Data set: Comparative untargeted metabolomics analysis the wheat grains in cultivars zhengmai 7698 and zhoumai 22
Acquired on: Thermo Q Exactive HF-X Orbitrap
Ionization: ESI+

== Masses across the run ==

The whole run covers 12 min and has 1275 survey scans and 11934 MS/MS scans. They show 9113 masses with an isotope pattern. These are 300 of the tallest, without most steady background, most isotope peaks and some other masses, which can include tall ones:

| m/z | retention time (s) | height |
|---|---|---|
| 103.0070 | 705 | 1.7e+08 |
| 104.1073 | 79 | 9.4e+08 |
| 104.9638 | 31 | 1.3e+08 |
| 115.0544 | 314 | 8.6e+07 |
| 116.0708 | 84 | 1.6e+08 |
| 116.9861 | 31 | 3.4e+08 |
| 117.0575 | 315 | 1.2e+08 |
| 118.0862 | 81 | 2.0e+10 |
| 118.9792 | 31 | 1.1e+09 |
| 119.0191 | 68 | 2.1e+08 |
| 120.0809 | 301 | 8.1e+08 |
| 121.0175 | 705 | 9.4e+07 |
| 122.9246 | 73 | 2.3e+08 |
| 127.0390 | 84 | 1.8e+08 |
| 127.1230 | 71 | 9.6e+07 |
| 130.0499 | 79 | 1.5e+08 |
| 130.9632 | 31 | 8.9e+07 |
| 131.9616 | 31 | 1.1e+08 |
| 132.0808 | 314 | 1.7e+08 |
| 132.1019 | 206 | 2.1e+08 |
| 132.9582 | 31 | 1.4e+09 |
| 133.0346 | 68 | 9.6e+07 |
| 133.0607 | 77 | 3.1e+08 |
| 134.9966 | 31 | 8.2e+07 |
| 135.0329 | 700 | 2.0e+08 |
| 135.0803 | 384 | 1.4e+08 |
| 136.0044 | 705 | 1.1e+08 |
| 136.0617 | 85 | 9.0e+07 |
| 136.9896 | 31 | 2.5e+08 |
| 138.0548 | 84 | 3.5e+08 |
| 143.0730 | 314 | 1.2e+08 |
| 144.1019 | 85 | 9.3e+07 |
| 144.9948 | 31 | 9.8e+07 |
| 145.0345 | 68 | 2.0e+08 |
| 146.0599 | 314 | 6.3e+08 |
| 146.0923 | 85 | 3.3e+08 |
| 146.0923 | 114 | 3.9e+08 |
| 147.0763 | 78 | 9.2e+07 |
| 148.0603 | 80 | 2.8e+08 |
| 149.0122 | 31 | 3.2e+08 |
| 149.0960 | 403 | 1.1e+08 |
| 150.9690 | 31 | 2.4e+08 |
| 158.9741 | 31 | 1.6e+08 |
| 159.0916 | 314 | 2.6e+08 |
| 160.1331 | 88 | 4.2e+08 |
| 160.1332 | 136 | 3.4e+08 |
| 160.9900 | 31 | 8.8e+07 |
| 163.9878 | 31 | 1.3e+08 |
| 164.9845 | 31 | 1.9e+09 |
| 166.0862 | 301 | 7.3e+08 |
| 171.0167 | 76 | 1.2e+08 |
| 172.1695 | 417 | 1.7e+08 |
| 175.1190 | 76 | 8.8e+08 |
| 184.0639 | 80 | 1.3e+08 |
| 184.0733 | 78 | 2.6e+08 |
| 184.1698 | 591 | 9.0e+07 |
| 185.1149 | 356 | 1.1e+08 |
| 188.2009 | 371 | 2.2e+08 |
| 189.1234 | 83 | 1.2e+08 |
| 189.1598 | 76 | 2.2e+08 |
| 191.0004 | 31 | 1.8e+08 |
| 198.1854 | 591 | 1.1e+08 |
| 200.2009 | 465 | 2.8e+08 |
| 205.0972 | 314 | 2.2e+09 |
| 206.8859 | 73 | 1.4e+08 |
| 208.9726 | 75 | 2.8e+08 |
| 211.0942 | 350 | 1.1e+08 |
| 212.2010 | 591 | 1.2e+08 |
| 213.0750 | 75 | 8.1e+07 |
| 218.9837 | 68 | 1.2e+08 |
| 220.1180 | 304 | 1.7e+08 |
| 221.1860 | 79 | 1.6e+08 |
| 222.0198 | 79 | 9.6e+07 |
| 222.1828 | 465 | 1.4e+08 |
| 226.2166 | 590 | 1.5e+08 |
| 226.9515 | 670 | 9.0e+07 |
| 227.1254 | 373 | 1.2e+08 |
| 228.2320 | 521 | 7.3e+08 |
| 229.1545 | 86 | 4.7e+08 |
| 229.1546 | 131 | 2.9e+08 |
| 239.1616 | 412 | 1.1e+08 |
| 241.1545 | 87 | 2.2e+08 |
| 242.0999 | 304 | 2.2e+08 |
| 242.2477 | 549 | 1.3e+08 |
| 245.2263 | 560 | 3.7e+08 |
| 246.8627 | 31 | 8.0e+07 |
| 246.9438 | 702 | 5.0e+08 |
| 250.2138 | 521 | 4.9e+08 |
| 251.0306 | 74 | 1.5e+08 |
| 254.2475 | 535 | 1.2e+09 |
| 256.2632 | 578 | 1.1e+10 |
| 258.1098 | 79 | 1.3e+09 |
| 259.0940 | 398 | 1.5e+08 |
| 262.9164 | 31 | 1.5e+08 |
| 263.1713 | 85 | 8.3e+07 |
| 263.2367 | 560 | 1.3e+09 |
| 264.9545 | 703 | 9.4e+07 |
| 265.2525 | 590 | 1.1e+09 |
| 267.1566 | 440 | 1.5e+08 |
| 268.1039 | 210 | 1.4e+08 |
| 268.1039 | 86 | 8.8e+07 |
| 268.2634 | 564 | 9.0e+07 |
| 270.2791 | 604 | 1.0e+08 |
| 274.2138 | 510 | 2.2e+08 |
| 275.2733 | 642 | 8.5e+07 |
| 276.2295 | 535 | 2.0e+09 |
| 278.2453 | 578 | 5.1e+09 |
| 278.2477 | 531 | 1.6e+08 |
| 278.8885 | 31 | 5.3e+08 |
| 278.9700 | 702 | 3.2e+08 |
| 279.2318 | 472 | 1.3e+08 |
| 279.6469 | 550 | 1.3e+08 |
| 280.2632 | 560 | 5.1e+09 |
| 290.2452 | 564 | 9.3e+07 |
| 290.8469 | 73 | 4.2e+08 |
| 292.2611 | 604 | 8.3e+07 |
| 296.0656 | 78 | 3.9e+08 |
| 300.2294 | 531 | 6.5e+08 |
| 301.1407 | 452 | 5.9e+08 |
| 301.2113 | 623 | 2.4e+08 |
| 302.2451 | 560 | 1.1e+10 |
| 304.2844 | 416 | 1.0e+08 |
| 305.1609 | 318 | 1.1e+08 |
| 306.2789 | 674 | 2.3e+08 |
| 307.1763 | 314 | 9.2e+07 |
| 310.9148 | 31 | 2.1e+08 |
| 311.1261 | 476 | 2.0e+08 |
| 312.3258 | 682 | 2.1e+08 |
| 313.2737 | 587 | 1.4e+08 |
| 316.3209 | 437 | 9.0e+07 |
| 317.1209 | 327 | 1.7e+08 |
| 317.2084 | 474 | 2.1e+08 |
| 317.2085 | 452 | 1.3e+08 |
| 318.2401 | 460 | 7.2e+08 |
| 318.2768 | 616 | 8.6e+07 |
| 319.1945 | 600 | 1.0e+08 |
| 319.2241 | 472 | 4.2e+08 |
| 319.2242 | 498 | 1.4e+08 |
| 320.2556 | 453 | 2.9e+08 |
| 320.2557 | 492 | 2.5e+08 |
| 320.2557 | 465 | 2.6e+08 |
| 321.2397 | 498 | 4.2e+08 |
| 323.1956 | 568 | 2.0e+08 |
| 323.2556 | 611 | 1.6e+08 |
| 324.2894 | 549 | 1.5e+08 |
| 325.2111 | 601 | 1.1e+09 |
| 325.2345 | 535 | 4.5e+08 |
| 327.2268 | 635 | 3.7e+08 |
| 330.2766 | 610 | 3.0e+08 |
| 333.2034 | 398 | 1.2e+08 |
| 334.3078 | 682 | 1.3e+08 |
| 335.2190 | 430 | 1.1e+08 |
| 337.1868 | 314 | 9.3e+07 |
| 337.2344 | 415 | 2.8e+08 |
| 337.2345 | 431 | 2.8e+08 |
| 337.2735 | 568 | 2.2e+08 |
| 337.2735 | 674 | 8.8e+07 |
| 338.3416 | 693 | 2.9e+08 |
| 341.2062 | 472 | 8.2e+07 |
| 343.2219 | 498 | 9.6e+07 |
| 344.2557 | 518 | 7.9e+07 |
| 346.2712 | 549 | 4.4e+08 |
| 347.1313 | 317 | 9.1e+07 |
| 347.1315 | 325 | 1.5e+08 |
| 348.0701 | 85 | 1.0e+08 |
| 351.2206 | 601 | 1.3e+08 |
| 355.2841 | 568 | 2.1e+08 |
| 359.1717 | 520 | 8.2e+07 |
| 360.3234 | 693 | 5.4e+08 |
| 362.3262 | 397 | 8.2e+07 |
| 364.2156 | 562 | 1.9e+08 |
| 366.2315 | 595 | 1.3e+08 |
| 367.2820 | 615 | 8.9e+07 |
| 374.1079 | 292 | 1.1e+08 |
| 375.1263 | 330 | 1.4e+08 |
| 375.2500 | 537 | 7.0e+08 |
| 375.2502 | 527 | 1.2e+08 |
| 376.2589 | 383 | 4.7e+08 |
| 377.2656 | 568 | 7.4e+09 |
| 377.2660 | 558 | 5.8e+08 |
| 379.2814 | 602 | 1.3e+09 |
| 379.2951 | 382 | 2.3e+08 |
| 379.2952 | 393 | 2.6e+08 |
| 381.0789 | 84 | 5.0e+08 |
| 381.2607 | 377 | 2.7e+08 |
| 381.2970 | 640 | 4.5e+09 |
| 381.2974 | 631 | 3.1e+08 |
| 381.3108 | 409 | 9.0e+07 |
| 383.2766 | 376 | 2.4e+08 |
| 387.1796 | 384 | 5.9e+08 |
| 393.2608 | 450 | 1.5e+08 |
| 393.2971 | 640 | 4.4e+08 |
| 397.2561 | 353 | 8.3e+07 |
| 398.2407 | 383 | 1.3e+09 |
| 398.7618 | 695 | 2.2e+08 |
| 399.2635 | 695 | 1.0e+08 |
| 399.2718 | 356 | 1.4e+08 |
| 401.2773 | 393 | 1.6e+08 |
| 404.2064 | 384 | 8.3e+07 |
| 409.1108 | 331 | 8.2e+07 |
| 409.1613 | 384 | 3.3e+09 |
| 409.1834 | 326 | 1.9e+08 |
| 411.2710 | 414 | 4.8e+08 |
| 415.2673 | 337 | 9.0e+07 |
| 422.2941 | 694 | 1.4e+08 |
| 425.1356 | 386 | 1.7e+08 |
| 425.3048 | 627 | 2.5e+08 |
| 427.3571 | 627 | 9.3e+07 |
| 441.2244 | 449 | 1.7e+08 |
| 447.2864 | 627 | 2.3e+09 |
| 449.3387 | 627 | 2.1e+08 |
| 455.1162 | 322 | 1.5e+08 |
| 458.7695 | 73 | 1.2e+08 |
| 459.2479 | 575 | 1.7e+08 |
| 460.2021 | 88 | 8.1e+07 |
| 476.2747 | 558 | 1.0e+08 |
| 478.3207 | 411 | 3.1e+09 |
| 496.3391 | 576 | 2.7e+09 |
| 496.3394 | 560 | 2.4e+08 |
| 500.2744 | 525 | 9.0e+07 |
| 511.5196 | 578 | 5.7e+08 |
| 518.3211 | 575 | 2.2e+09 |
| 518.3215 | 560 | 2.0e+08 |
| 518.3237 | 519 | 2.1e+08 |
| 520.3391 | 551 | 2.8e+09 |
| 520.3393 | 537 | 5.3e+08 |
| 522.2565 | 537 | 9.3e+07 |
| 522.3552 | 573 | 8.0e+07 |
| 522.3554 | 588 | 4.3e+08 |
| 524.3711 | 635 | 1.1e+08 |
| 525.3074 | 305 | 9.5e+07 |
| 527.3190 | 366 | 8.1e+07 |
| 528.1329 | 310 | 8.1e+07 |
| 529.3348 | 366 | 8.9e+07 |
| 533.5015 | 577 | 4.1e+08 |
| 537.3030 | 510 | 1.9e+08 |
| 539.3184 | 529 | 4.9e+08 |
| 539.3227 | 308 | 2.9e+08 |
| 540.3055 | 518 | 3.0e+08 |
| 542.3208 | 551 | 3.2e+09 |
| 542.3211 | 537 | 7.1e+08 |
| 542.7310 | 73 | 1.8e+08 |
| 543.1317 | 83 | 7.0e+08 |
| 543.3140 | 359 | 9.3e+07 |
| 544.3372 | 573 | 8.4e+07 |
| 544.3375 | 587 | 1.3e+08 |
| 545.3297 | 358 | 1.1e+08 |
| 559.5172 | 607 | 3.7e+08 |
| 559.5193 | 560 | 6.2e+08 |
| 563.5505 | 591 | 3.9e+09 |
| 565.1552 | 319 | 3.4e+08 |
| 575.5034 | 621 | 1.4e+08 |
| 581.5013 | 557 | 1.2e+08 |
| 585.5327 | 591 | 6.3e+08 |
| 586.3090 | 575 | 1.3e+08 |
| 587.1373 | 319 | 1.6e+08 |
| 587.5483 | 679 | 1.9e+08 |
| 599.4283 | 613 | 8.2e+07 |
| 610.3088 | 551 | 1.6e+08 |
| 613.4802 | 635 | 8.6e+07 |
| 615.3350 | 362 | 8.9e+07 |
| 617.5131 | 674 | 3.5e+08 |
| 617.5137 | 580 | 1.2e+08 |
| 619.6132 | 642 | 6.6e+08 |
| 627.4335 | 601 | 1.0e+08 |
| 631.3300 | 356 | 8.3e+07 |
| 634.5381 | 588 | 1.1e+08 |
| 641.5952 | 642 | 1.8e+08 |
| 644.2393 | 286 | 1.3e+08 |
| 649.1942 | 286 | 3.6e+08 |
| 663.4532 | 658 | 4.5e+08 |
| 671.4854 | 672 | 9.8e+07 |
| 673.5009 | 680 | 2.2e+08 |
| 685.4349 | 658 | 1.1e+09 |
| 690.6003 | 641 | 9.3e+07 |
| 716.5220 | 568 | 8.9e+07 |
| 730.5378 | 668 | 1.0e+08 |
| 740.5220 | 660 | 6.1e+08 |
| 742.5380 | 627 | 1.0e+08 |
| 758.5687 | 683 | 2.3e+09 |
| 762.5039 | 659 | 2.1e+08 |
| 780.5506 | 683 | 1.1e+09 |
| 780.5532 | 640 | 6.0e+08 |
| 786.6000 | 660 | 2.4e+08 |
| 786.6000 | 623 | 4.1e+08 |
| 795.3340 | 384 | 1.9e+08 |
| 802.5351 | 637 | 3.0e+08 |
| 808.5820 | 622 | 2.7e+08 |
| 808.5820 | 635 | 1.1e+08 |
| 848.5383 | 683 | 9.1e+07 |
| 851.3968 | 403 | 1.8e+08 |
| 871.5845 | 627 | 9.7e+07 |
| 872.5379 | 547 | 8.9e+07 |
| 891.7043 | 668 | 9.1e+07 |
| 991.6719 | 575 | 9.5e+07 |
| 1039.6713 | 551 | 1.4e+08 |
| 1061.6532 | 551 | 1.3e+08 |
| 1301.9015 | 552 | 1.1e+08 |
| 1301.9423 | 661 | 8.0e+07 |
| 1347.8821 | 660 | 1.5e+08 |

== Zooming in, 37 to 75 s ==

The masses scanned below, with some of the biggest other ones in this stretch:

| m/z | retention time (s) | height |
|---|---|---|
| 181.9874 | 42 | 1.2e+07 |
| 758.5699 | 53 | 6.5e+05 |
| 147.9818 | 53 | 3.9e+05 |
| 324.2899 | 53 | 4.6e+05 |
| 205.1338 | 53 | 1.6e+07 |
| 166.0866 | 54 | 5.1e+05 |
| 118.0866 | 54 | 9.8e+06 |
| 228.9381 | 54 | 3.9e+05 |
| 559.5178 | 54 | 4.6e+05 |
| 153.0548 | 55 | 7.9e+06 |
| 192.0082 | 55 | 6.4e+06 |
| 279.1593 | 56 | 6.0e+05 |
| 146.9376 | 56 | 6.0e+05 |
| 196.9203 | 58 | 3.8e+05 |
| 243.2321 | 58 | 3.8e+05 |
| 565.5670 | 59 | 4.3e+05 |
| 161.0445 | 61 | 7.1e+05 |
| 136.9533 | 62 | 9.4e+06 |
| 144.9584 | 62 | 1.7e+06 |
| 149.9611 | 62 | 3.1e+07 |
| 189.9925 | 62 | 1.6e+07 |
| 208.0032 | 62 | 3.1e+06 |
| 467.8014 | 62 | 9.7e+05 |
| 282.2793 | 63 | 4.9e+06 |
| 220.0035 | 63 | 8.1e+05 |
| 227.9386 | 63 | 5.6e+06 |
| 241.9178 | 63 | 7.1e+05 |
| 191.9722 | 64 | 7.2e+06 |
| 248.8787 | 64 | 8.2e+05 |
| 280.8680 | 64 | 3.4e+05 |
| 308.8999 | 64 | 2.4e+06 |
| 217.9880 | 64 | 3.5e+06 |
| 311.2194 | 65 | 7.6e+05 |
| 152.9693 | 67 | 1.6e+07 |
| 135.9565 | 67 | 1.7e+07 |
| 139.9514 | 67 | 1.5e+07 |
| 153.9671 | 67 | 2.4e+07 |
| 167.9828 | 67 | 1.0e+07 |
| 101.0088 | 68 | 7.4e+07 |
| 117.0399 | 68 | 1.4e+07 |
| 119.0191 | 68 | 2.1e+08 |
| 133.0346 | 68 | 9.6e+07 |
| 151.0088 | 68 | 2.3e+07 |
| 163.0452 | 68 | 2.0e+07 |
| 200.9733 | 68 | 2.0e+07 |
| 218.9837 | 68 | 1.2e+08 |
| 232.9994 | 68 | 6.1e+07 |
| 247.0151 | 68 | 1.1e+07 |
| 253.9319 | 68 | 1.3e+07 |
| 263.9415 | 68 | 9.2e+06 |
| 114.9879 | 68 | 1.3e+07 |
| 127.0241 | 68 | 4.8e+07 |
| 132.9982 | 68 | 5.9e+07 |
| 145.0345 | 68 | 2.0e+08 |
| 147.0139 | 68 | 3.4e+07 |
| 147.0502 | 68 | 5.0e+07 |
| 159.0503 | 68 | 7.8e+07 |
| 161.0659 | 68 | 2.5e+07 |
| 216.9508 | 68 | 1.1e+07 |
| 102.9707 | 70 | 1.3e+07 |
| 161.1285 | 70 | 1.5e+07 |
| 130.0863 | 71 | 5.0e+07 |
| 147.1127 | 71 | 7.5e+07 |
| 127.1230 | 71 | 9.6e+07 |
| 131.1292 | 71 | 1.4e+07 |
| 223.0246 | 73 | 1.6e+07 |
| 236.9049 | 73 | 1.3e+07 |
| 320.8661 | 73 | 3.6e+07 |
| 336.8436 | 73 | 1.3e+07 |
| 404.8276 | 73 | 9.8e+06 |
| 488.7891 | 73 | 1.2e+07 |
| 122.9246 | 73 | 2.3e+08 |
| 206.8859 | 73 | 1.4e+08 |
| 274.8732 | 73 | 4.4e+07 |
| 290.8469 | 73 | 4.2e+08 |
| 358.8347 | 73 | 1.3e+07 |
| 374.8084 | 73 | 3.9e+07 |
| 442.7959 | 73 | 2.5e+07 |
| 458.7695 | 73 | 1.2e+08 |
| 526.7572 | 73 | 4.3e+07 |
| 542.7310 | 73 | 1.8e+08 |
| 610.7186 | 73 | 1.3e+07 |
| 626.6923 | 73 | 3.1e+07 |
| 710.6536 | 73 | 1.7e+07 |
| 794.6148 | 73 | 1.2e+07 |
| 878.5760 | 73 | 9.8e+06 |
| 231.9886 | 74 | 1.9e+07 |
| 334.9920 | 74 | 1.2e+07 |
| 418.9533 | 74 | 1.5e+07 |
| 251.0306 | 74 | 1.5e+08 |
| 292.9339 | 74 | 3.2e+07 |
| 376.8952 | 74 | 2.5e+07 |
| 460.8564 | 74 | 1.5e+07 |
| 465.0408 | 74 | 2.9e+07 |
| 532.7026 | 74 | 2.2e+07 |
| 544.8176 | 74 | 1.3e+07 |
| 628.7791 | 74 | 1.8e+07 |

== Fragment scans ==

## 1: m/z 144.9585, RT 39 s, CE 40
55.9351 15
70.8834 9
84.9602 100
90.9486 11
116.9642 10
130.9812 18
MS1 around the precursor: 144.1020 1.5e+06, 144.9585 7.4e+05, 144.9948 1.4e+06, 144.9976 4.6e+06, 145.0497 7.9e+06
Likely inorganic or metal-containing ion. The spectrum may be mixed.

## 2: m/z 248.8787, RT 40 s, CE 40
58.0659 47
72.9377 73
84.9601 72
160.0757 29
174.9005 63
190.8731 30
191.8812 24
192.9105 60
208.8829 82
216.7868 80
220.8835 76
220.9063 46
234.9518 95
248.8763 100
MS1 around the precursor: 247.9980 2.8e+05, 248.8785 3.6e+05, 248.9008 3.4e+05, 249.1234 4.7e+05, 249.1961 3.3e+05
Likely inorganic or metal-containing ion. The spectrum may be mixed.

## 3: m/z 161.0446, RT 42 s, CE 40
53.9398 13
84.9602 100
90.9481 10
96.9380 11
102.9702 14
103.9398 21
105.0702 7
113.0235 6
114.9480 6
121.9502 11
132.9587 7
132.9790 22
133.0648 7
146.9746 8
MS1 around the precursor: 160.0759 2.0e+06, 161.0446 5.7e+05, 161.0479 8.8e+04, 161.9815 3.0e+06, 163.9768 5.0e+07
Tentative composition C6H9O5+. This spectrum alone may not be enough to confirm it. Much of the strong signal is not assigned to this ion. The spectrum may be mixed.

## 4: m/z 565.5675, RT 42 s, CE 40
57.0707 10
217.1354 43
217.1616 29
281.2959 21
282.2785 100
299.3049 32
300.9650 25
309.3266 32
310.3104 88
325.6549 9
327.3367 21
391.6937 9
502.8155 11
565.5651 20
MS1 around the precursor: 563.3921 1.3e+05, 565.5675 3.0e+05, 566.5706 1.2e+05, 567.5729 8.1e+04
Ion formula C36H73N2O2+; adduct and structure open. This scan alone may not settle the call.

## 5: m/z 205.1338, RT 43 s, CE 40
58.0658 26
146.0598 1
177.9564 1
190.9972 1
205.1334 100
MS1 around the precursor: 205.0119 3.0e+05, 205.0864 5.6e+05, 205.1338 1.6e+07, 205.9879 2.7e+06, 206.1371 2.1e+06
C12H17N2O+; most likely C12H16N2O as [M+H]+. No structure assigned.
Ranked candidates for C12H16N2O [M+H]+: N-Methylcytisine, CN1CC2CC(C1)c1cccc(=O)n1C2 (0.49); not listed (0.51)
Peak formulas, by exact mass: 58.0658: C3H8N+; 146.0598: C9H8NO+ (loss of C3H9N); 205.1334: C12H17N2O+ (precursor)

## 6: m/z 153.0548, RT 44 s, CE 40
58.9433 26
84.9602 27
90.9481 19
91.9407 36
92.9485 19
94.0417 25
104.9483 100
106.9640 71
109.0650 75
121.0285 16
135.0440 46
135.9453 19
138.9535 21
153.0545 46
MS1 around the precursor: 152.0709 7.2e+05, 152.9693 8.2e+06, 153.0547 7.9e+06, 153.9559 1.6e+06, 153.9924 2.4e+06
C8H9O3+; most likely C8H8O3 as [M+H]+. No structure assigned. Much of the strong signal is not assigned to this ion. The spectrum may be mixed.

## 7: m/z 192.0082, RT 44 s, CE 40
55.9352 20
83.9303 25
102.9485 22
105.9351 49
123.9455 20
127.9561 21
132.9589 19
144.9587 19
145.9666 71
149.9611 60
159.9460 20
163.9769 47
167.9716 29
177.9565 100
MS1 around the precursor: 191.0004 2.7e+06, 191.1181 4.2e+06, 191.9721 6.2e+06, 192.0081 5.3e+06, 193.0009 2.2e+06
Likely inorganic or metal-containing ion. The spectrum may be mixed.

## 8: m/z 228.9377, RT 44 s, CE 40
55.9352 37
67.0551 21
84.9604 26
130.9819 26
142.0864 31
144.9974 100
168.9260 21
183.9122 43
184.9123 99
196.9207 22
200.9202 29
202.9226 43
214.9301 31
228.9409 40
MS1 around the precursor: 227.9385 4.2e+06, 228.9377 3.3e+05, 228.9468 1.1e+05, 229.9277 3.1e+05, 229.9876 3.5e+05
Likely inorganic or metal-containing ion. The spectrum may be mixed.

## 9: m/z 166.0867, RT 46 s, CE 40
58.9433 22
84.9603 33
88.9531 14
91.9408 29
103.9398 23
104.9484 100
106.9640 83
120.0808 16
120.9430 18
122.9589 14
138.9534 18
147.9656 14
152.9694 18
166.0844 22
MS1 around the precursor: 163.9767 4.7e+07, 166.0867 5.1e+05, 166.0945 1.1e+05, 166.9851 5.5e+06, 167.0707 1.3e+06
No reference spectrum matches. No confident formula. Fragments with one fitting formula: 120.0808 C8H10N+. Possible markers: 120.0808 (phenylalanine immonium). The spectrum may be mixed.

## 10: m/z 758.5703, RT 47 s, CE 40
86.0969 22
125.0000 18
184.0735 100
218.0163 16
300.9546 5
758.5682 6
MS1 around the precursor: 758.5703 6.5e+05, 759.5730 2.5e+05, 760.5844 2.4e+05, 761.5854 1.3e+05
Lipid: PC 34:2 (C42H80NO8P, [M+H]+).
Peak formulas, by exact mass: 86.0969: C5H12N+; 125.0000: C2H6O4P+; 184.0735: C5H15NO4P+; 758.5682: C42H81NO8P+ (precursor)

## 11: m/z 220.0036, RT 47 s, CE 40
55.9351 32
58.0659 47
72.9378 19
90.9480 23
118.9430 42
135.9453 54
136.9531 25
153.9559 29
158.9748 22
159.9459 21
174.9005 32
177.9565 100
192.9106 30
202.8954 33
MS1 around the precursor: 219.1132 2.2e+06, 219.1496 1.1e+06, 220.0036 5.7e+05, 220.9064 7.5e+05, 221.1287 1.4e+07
Likely inorganic or metal-containing ion. The spectrum may be mixed.

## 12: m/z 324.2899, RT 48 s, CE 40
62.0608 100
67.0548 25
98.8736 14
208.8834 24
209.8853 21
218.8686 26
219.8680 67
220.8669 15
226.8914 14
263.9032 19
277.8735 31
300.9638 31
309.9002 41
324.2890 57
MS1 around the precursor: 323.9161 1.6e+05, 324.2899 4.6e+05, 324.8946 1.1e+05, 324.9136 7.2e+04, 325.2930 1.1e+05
Fragments are those of a N-acylethanolamine. Mass fits NAE 18:2, C20H37NO2, as [M+H]+.
Peak formulas, by exact mass: 62.0608: C2H8NO+; 67.0548: C5H7+; 324.2890: C20H38NO2+ (precursor)

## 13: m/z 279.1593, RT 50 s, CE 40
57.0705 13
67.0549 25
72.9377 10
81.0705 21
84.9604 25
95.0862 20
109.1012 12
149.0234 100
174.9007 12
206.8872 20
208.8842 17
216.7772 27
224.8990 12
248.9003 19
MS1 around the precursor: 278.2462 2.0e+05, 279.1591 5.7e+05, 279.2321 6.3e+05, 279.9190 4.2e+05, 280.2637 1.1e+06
Ion formula C16H23O4+; adduct and structure open. Class: Benzene and substituted derivatives.
Peak formulas, by exact mass: 57.0705: C4H9+; 67.0549: C5H7+; 81.0705: C6H9+; 95.0862: C7H11+; 109.1012: C8H13+; 149.0234: C8H5O3+

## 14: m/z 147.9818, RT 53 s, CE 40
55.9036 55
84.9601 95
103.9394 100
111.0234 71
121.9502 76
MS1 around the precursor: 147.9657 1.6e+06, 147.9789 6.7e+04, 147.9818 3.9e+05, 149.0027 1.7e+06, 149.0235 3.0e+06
Likely inorganic or metal-containing ion. The spectrum may be mixed.

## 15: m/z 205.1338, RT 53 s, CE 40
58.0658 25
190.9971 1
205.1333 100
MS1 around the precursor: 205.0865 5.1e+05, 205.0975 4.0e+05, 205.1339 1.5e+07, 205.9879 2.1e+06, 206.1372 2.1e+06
C12H17N2O+; most likely C12H16N2O as [M+H]+. No structure assigned.
Ranked candidates for C12H16N2O [M+H]+: N-Methylcytisine, CN1CC2CC(C1)c1cccc(=O)n1C2 (0.49); not listed (0.51)
Peak formulas, by exact mass: 58.0658: C3H8N+; 205.1333: C12H17N2O+ (precursor)

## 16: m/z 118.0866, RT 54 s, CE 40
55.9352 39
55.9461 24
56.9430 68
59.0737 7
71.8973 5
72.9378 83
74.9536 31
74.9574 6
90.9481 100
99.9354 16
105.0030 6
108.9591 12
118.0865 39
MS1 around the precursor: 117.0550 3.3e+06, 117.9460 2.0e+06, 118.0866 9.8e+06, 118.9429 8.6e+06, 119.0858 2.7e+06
Likely inorganic or metal-containing ion.

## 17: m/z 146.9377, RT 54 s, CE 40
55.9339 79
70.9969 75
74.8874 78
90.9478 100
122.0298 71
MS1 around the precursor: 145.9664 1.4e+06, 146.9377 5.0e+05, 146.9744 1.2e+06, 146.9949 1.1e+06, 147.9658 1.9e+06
Likely inorganic or metal-containing ion. The spectrum may be mixed.

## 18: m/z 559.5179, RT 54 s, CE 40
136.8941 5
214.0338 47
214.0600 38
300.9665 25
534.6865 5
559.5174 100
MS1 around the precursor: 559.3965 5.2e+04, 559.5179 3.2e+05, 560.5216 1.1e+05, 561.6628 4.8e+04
Ion formula C34H68N2NaO2+; adduct and structure open. Another ion of the same compound would help confirm this. Much of the strong signal is not assigned to this ion.

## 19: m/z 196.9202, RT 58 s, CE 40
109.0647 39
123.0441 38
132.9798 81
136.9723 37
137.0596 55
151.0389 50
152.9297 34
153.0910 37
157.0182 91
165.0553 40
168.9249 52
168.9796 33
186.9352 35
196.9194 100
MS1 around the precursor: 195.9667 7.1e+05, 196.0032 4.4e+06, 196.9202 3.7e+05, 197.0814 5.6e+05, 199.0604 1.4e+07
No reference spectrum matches. No confident formula. Losses from the precursor: CO to 168.9249, CO2 to 152.9297. The spectrum may be mixed.

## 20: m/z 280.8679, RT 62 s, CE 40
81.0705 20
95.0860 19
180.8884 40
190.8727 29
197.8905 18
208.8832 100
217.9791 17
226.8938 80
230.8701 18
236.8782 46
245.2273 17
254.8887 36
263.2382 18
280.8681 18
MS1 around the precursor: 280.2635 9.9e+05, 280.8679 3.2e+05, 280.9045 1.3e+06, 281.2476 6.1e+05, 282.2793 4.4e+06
Likely inorganic or metal-containing ion. The spectrum may be mixed.

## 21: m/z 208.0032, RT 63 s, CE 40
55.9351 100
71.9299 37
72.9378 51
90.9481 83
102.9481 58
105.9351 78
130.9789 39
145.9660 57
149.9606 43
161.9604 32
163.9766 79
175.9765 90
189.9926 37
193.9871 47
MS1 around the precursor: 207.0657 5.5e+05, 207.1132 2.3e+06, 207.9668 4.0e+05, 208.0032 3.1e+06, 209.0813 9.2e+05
Likely inorganic or metal-containing ion.

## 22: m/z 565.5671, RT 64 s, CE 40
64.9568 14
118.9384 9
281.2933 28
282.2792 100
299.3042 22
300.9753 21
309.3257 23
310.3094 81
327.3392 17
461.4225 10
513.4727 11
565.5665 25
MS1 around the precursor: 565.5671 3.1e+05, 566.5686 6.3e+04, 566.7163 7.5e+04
Ion formula C36H73N2O2+; adduct and structure open. This scan alone may not settle the call.

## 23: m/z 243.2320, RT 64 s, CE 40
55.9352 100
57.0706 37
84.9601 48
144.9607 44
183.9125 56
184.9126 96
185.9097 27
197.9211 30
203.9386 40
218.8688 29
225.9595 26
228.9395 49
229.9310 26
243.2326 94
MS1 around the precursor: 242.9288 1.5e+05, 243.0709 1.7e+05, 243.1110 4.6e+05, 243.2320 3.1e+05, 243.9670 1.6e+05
Likely inorganic or metal-containing ion. The spectrum may be mixed.

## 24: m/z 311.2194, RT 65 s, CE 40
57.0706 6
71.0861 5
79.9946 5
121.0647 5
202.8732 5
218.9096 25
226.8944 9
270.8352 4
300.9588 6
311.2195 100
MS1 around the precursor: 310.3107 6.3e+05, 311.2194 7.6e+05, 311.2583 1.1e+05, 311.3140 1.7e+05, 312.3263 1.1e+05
Ion formula C16H32NaO4+; adduct and structure open. Another ion of the same compound would help confirm this.

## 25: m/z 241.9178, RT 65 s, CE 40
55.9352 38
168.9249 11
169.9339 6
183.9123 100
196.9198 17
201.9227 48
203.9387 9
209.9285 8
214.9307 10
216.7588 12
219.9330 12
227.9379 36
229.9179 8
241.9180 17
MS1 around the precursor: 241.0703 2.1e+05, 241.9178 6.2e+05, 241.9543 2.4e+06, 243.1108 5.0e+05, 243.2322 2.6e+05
Likely inorganic or metal-containing ion. The spectrum may be mixed.

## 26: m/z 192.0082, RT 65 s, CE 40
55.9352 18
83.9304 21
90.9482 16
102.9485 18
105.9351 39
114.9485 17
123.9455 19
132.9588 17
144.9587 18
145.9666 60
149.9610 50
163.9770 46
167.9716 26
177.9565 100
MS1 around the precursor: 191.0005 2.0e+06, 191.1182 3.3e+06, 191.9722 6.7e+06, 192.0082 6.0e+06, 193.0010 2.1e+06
Likely inorganic or metal-containing ion. The spectrum may be mixed.

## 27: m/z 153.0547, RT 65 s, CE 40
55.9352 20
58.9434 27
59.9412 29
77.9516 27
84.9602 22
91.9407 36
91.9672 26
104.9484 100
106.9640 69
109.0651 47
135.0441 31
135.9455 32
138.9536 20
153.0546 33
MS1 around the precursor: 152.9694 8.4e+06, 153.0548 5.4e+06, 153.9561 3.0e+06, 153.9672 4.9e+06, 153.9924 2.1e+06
C8H9O3+; most likely C8H8O3 as [M+H]+. No structure assigned. Much of the strong signal is not assigned to this ion. The spectrum may be mixed.

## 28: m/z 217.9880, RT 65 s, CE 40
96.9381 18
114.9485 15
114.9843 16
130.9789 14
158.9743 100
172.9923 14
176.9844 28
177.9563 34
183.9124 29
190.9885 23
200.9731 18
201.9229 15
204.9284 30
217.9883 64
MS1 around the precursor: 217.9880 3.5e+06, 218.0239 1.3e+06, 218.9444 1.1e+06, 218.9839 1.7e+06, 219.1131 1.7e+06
Likely inorganic or metal-containing ion.

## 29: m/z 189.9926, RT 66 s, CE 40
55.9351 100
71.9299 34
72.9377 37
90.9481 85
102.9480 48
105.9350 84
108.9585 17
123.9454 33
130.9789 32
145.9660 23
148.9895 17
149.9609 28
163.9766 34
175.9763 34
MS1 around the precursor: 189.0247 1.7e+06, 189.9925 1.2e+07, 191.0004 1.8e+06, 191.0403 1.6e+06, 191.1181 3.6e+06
Likely inorganic or metal-containing ion.

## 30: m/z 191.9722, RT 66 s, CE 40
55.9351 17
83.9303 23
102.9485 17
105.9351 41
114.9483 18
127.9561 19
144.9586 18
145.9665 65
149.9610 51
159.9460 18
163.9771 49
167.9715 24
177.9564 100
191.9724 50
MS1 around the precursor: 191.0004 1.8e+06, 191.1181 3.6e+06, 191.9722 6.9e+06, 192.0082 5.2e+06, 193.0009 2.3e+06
Likely inorganic or metal-containing ion. The spectrum may be mixed.

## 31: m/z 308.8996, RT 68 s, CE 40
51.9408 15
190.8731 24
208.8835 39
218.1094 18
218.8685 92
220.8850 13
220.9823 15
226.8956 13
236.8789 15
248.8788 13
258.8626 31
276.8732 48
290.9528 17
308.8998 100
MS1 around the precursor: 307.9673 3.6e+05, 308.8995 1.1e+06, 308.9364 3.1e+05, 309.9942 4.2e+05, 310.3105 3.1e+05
Likely inorganic or metal-containing ion.

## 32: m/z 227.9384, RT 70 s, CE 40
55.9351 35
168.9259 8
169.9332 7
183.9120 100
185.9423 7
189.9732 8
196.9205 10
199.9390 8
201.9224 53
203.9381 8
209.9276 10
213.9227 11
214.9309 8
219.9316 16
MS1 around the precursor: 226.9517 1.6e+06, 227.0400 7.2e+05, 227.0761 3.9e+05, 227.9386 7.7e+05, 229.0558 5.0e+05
Likely inorganic or metal-containing ion.

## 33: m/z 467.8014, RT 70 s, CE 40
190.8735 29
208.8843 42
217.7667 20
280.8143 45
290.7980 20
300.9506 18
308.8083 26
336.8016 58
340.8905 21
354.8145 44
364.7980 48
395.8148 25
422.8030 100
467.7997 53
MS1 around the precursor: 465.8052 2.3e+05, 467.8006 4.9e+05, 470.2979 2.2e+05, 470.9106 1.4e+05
Likely inorganic or metal-containing ion.

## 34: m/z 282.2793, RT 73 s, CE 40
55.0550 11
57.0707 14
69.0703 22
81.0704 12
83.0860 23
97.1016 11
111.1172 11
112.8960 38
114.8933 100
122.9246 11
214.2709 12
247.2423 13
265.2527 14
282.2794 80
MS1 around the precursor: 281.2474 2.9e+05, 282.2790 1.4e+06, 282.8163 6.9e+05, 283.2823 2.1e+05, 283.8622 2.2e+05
Ion formula C18H36NO+; adduct and structure open.

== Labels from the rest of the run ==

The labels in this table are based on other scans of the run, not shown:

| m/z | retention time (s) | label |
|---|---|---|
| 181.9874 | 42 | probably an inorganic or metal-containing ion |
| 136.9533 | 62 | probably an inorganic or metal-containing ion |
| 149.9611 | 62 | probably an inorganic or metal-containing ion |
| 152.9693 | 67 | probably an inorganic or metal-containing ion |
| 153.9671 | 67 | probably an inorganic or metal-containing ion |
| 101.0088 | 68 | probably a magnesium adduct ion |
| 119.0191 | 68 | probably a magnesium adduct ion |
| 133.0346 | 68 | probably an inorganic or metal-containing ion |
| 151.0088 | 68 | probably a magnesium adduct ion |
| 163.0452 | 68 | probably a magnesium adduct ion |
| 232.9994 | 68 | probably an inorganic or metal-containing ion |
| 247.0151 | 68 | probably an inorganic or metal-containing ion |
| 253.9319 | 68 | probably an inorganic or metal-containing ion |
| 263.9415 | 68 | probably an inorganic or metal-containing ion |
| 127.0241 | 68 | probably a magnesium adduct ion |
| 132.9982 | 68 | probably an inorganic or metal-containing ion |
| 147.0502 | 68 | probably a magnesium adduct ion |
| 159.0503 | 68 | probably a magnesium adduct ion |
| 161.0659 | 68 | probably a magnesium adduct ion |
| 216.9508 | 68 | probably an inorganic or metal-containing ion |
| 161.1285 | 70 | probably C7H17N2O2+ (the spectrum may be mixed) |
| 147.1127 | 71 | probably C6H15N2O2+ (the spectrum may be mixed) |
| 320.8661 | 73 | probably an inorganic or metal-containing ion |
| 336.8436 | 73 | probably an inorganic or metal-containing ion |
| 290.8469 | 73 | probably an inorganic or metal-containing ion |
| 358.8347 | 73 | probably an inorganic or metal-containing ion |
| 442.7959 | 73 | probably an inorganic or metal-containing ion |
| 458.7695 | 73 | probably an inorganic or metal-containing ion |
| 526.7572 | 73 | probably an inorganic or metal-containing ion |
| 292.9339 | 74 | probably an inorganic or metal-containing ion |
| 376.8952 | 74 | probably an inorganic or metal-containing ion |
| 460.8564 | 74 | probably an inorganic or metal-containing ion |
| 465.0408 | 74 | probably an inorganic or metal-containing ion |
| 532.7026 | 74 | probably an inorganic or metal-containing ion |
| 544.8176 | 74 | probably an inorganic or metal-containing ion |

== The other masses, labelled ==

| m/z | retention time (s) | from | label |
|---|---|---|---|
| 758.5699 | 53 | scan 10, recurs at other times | PC 34:2, C42H80NO8P [M+H]+ (perhaps background, or a peak's tail) |
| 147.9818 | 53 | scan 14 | probably an inorganic or metal-containing ion |
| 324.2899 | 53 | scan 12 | NAE 18:2, C20H37NO2 [M+H]+ |
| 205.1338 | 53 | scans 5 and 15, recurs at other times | probably C12H16N2O [M+H]+ (perhaps background, or a peak's tail) |
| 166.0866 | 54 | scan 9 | unknown |
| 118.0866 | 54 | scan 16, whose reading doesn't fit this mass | unknown |
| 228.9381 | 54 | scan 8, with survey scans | probably an isotope peak of 227.9386 |
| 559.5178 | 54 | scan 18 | probably C34H68N2NaO2+ (the spectrum may be mixed) |
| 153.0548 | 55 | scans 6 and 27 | probably C8H8O3 [M+H]+ (the spectrum may be mixed) |
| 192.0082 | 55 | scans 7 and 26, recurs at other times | probably an inorganic or metal-containing ion (perhaps background, or a peak's tail) |
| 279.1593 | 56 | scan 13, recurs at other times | C16H23O4+ (perhaps background, or a peak's tail) |
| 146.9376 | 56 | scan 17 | probably an inorganic or metal-containing ion |
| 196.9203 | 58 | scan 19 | unknown |
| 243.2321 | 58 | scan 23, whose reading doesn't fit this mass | unknown |
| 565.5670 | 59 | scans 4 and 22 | probably C36H73N2O2+ |
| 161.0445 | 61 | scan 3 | tentatively C6H9O5+ (the spectrum may be mixed) |
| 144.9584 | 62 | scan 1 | probably an inorganic or metal-containing ion |
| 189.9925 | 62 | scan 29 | probably an inorganic or metal-containing ion |
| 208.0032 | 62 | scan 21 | probably an inorganic or metal-containing ion |
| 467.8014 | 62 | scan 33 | probably an inorganic or metal-containing ion |
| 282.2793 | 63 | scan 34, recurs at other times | probably C18H36NO+ (perhaps background, or a peak's tail) |
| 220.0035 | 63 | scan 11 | probably an inorganic or metal-containing ion |
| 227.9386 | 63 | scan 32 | probably an inorganic or metal-containing ion |
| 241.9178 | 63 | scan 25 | probably an inorganic or metal-containing ion |
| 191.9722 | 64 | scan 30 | probably an inorganic or metal-containing ion |
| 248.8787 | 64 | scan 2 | probably an inorganic or metal-containing ion |
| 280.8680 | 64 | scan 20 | probably an inorganic or metal-containing ion |
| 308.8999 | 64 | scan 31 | probably an inorganic or metal-containing ion |
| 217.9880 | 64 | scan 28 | probably an inorganic or metal-containing ion |
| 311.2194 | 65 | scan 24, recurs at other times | probably C16H32NaO4+ (perhaps background, or a peak's tail) |
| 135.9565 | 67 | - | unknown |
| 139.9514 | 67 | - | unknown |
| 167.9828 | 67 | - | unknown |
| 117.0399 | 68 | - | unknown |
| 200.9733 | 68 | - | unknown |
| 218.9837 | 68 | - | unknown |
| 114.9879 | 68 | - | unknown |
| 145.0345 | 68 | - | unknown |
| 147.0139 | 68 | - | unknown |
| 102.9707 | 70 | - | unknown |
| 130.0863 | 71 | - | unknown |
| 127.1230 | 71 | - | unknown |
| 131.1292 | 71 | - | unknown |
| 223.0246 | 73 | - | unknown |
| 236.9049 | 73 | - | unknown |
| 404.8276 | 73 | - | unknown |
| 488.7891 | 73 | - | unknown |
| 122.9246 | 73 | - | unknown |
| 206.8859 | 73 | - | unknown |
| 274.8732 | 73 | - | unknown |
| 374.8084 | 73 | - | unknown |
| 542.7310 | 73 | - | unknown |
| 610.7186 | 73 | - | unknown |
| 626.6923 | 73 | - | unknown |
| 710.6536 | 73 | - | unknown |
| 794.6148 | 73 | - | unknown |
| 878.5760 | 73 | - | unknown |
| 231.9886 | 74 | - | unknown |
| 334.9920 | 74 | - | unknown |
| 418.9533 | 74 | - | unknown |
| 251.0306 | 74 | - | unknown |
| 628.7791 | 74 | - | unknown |